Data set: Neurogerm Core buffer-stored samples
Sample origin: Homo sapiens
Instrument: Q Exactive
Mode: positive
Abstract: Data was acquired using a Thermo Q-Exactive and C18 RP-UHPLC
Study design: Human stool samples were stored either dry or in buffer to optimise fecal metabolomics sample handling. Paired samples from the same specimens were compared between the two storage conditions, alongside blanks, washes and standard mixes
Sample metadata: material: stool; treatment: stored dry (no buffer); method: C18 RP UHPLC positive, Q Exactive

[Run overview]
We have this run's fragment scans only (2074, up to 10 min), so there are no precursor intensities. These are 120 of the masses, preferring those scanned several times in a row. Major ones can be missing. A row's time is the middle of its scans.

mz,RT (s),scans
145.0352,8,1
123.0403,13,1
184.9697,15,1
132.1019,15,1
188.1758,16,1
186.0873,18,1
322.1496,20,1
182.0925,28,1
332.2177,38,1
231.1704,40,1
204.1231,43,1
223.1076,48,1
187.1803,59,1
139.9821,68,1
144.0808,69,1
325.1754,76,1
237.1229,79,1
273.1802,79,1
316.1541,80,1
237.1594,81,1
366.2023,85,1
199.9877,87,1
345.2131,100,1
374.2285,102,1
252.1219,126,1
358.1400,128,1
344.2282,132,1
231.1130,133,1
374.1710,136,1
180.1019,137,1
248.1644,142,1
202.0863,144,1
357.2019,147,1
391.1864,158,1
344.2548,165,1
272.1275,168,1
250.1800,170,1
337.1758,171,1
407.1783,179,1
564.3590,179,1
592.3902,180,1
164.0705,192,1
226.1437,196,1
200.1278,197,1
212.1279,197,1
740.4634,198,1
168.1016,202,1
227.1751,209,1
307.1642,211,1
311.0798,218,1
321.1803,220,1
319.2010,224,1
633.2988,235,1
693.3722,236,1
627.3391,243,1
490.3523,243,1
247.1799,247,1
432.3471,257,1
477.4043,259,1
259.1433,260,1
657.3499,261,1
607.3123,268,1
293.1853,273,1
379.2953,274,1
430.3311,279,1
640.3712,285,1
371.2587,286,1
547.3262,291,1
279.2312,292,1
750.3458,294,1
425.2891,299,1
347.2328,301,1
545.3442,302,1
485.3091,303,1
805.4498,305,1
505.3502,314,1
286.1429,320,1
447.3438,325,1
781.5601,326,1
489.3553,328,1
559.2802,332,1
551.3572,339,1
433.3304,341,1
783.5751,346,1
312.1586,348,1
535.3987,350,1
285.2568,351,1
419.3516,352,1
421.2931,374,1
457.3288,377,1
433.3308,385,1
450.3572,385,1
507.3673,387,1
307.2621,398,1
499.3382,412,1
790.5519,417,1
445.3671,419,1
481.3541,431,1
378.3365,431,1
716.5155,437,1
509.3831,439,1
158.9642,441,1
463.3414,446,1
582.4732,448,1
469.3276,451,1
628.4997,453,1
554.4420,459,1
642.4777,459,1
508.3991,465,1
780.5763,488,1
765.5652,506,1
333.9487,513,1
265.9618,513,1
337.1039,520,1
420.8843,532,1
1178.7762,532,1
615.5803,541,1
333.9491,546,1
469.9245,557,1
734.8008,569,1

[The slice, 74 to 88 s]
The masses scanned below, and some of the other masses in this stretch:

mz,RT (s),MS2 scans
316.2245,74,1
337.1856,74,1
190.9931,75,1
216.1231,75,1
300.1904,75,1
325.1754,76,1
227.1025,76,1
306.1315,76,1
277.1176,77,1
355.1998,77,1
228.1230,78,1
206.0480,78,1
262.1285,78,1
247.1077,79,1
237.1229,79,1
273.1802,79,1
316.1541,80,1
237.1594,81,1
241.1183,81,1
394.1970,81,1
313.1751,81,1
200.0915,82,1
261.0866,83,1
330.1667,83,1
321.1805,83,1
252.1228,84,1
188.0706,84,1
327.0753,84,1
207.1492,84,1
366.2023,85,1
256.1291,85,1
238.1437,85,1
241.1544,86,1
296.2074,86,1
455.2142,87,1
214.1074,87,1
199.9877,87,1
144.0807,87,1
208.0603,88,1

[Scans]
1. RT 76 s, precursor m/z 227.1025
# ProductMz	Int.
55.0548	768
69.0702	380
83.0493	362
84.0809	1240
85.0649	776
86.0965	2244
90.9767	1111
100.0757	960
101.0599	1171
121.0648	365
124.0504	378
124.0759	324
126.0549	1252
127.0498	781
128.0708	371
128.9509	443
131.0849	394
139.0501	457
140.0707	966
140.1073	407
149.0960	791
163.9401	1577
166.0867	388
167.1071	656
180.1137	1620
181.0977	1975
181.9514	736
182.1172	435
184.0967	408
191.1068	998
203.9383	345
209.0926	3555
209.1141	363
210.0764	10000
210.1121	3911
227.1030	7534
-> Neutral losses: NH3 to 210.0764, H2O to 209.0926, CH2O2 to 181.0977. Assigned product ions: 210.0764 C10H12NO4+, 209.0926 C10H13N2O3+, 86.0965 C5H12N+. Ion C10H15N2O4+, likely [M+H]+ of C10H14N2O4; structure open. Confidence 0.85.
Structure candidates for C10H14N2O4 [M+H]+, most likely first:
- Porphobilinogen, NCc1[nH]cc(CCC(=O)O)c1CC(=O)O: 0.25
- 5-amino-2-(furan-2-ylmethylamino)-5-oxopentanoic acid, NC(=O)CCC(NCc1ccco1)C(=O)O: 0.04
- none of these: 0.71

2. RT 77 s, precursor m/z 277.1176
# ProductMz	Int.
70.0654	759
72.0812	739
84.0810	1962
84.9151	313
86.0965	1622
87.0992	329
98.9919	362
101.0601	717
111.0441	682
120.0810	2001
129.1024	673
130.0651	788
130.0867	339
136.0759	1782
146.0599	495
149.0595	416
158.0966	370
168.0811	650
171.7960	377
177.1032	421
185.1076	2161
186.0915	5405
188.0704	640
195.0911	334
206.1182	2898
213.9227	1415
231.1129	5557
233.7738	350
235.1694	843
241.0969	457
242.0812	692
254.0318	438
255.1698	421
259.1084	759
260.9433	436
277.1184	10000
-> Peaks explained: 231.1129 C13H15N2O2+, 206.1182 C12H16NO2+, 186.0915 C12H12NO+. Ion C14H17N2O4+, likely [M+H]+ of C14H16N2O4; structure open. Confidence 0.90. Class: Carboxylic acids and derivatives.

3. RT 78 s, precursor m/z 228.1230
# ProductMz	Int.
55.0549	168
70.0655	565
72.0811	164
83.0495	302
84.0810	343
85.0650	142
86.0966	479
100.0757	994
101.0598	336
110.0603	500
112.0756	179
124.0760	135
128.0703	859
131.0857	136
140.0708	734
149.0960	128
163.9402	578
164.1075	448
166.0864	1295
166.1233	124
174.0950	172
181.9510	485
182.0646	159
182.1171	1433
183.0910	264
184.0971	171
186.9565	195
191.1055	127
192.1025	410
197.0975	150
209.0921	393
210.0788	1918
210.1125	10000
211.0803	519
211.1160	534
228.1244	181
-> Fragments: 210.1125 C11H16NO3+, 182.1171 C10H16NO2+, 166.0864 C9H12NO2+. Ion C11H18NO4+, likely [M+H]+ of C11H17NO4; structure open. Confidence 0.92.

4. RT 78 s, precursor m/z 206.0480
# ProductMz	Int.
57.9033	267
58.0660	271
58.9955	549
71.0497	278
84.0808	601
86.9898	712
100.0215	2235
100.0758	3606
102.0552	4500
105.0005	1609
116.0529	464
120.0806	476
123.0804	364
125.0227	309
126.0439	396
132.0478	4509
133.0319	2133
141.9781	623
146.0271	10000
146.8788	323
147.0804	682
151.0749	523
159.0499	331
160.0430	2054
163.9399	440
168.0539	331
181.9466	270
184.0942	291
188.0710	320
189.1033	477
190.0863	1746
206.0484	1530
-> Fragment formulas: 146.0271 C5H8NO2S+, 132.0478 C5H10NOS+, 102.0552 C4H8NO2+. Ion C7H12NO4S+, likely [M+H]+ of C7H11NO4S; structure open. Confidence 0.94. Class: Carboxylic acids and derivatives.

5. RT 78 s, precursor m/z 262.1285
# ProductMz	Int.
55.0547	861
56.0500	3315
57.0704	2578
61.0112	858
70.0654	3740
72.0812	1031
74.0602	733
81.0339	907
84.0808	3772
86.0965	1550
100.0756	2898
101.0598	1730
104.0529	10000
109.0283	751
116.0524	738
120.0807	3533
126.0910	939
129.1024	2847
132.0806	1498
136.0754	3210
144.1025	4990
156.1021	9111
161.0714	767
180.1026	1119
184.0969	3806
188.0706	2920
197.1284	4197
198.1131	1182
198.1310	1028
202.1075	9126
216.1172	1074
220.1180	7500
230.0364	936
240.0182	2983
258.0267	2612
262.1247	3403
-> Neutral losses: C2H2O to 220.1180, C2H4O2 to 202.1075, C6H10O5 to 100.0756, C6H8O6 to 86.0965. Assigned product ions: 220.1180 C9H18NO5+, 202.1075 C9H16NO4+, 184.0969 C9H14NO3+, 156.1021 C8H14NO2+, 144.1025 C7H14NO2+, 84.0808 C5H10N+. Ion C11H20NO6+, likely [M+H]+ of C11H19NO6; structure open. Confidence 0.96. Class: Carboxylic acids and derivatives.

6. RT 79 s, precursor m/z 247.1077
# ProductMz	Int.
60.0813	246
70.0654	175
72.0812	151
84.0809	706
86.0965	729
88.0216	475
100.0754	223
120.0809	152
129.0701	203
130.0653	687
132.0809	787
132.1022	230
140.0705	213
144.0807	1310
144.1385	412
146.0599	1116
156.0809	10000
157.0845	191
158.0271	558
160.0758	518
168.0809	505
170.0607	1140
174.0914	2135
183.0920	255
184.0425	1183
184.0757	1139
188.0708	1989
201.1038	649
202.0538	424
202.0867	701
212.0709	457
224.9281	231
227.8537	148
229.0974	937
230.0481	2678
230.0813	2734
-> Peaks explained: 230.0813 C13H12NO3+, 174.0914 C11H12NO+, 156.0809 C11H10N+. Ion C13H15N2O3+, likely [M+H]+ of C13H14N2O3; structure open. Confidence 0.93.
Structure candidates for C13H14N2O3 [M+H]+, most likely first:
- O=C(O)C1Cc2c([nH]c3ccccc23)C(CO)N1: 0.43
- 2-amino-5-(1H-indol-3-yl)-4-oxopentanoic acid, NC(CC(=O)Cc1c[nH]c2ccccc12)C(=O)O: 0.04
- none of these: 0.53

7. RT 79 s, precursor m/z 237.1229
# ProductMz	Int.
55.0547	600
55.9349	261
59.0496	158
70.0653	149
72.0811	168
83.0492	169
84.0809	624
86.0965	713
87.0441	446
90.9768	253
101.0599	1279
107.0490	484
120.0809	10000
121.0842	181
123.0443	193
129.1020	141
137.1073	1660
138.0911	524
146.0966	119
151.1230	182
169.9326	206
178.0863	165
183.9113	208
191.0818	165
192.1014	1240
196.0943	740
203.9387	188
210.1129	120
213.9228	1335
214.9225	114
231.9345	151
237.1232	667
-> Neutral losses: CH3NO to 192.1014. Fragment formulas: 137.1073 C8H13N2+, 120.0809 C8H10N+, 101.0599 C5H9O2+. Ion C12H17N2O3+, likely [M+H]+ of C12H16N2O3; structure open. Confidence 0.90.

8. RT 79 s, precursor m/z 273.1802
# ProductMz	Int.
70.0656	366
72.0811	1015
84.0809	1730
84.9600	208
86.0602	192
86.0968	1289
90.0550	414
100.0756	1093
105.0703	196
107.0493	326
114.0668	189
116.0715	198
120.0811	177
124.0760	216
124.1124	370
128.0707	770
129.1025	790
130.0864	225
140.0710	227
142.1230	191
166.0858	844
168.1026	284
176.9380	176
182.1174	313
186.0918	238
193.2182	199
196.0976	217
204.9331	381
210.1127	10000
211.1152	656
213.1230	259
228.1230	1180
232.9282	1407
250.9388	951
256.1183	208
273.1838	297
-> Neutral losses: C2H7N to 228.1230. Assigned product ions: 228.1230 C11H18NO4+, 210.1127 C11H16NO3+, 100.0756 C5H10NO+, 86.0968 C5H12N+, 84.0809 C5H10N+, 72.0811 C4H10N+. Ion formula probably C13H25N2O4+. Confidence 0.71.

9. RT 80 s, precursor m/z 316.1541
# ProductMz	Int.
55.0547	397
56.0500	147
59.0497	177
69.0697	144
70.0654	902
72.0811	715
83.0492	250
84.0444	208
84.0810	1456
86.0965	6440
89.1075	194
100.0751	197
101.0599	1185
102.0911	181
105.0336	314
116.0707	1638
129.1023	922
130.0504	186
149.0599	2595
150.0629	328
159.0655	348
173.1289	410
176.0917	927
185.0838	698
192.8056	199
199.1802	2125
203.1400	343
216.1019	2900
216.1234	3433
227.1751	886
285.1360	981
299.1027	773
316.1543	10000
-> Candidate ion formulas, none certain: C18H22NO4+, score 0.69. Under C18H22NO4+: peaks explained: 216.1234 C10H18NO4+, 86.0965 C5H12N+. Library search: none.

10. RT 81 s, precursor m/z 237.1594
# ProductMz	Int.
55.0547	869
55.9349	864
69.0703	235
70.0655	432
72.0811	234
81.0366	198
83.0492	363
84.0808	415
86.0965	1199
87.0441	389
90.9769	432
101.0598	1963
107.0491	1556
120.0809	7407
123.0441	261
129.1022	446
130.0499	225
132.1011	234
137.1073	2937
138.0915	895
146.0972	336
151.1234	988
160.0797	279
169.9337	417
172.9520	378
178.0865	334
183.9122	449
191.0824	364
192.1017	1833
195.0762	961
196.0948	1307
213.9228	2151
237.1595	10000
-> Peaks explained: 137.1073 C8H13N2+, 120.0809 C8H10N+. Composition C13H21N2O2+; not identified further. Confidence 0.96.

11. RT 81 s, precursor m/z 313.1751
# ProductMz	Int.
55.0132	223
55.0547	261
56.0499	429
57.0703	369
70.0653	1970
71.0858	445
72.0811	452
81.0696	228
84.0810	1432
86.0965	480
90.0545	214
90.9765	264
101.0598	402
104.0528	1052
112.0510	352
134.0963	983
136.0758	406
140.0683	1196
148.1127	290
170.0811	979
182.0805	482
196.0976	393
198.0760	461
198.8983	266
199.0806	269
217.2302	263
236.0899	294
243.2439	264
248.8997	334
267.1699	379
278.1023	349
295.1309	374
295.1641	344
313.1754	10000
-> Neutral losses: H2O to 295.1641, CH2O2 to 267.1699. Assigned ions: 170.0811 C8H12NO3+, 134.0963 C9H12N+, 84.0810 C5H10N+, 70.0653 C4H8N+. Ion formula probably C15H25N2O5+. Confidence 0.59.

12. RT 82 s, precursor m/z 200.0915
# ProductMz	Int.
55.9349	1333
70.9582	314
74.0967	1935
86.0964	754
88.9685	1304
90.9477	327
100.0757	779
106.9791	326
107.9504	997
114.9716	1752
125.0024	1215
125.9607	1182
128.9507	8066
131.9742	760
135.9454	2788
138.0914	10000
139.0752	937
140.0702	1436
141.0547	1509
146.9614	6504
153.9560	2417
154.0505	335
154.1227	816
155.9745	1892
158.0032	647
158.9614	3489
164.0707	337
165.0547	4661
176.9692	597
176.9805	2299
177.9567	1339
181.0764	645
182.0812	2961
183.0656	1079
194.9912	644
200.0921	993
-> Neutral losses: NH3 to 183.0656, H2O to 182.0812, H2O + NH3 to 165.0547, C2H4O2 to 140.0702. Ion formula probably C9H14NO4+. This spectrum alone may not be enough to confirm it. Some main peaks are unassigned, so the spectrum may be mixed.

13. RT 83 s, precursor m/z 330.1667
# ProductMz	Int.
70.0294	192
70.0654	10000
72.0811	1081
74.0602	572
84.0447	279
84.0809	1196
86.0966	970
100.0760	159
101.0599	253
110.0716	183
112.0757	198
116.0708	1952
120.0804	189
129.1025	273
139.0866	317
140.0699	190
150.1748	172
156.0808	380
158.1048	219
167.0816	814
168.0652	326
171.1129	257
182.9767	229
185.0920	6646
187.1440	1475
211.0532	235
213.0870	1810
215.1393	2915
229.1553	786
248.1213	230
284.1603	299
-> Assigned product ions: 215.1393 C10H19N2O3+, 185.0920 C8H13N2O3+, 116.0708 C5H10NO2+, 70.0654 C4H8N+. Ion C14H24N3O6+, likely [M+H]+ of C14H23N3O6; structure open. Confidence 0.97.

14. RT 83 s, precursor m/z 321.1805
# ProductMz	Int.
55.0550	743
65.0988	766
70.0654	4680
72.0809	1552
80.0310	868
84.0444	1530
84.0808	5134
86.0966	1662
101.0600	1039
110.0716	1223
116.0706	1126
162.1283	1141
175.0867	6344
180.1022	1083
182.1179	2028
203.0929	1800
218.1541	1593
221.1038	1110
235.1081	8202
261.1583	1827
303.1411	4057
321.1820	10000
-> Ion formula probably C17H25N2O4+. Another ion of the same compound would help confirm this. Confidence 0.60.

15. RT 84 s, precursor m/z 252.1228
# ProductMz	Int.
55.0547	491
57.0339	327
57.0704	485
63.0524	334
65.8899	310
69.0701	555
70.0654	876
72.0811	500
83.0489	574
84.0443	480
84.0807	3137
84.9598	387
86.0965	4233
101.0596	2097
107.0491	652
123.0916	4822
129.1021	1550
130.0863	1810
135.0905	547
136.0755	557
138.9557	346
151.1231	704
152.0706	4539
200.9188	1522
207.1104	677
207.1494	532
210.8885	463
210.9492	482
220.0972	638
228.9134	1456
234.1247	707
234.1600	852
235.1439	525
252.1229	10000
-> Neutral losses: CH4O to 220.0972. Fragment formulas: 152.0706 C8H10NO2+, 130.0863 C6H12NO2+, 101.0596 C5H9O2+, 86.0965 C5H12N+, 84.0807 C5H10N+, 70.0654 C4H8N+. Ion formula probably C13H18NO4+. Confidence 0.57.

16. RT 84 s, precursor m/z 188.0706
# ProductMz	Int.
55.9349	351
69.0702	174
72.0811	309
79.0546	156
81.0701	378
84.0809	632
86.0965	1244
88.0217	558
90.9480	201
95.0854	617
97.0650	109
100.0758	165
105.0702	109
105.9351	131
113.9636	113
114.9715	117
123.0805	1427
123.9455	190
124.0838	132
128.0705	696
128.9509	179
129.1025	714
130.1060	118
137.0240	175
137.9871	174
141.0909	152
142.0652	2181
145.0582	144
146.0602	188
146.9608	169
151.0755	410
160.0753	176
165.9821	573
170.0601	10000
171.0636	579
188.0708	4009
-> Fragment formulas: 170.0601 C11H8NO+, 142.0652 C10H8N+. Composition C11H10NO2+; not identified further. Confidence 1.00.

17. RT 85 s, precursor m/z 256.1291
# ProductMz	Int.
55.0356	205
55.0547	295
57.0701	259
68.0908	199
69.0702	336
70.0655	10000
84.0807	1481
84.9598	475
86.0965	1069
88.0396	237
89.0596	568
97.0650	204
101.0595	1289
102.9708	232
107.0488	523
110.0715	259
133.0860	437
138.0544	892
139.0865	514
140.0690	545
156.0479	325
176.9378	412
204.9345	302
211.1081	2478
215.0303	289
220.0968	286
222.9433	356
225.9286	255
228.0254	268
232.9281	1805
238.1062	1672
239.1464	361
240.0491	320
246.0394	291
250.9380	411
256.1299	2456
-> Neutral losses: CH3NO to 211.1081. Ion formula probably C11H18N3O4+. A better scan would help confirm this. Confidence 0.88.

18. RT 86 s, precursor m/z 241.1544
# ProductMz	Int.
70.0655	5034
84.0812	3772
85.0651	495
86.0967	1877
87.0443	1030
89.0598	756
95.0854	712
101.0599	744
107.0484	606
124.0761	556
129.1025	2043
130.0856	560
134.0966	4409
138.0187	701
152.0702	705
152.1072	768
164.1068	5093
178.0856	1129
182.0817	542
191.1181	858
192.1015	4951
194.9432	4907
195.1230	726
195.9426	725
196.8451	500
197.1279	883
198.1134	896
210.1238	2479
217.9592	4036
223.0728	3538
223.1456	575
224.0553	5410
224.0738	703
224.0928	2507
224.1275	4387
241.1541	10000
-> Neutral losses: NH3 to 224.1275, C3H9N to 182.0817. Assigned ions: 224.1275 C12H18NO3+, 192.1015 C11H14NO2+, 164.1068 C10H14NO+, 134.0966 C9H12N+, 84.0812 C5H10N+, 70.0655 C4H8N+. Ion formula probably C12H21N2O3+. Confidence 0.87.

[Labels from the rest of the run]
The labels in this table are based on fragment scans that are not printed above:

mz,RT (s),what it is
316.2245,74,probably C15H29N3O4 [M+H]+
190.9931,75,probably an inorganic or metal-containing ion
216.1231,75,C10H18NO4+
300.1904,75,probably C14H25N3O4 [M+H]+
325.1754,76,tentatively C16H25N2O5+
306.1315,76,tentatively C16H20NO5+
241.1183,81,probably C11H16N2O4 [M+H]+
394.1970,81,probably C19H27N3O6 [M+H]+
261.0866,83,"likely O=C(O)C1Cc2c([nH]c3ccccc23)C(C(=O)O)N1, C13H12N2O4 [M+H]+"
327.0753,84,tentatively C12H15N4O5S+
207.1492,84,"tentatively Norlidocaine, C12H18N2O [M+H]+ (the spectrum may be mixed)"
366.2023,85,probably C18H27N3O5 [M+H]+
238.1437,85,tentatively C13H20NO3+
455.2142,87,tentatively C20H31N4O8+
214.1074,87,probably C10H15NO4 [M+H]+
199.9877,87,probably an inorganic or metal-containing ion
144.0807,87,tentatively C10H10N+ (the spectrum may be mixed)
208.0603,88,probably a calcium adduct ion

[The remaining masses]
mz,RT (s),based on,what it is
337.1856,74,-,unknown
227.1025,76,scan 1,probably C10H14N2O4 [M+H]+
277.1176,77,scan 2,probably C14H16N2O4 [M+H]+
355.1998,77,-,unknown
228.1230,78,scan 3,probably C11H17NO4 [M+H]+
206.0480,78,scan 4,probably C7H11NO4S [M+H]+
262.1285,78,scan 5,probably C11H19NO6 [M+H]+
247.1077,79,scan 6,probably C13H14N2O3 [M+H]+
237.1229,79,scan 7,probably C12H16N2O3 [M+H]+
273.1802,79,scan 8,tentatively C13H25N2O4+
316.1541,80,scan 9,unknown
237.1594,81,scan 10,C13H21N2O2+
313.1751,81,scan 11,tentatively C15H25N2O5+
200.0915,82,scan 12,tentatively C9H14NO4+ (the spectrum may be mixed)
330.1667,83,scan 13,probably C14H23N3O6 [M+H]+
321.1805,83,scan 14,tentatively C17H25N2O4+
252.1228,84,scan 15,tentatively C13H18NO4+
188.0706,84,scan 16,C11H10NO2+
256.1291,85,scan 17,tentatively C11H18N3O4+
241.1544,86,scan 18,tentatively C12H21N2O3+
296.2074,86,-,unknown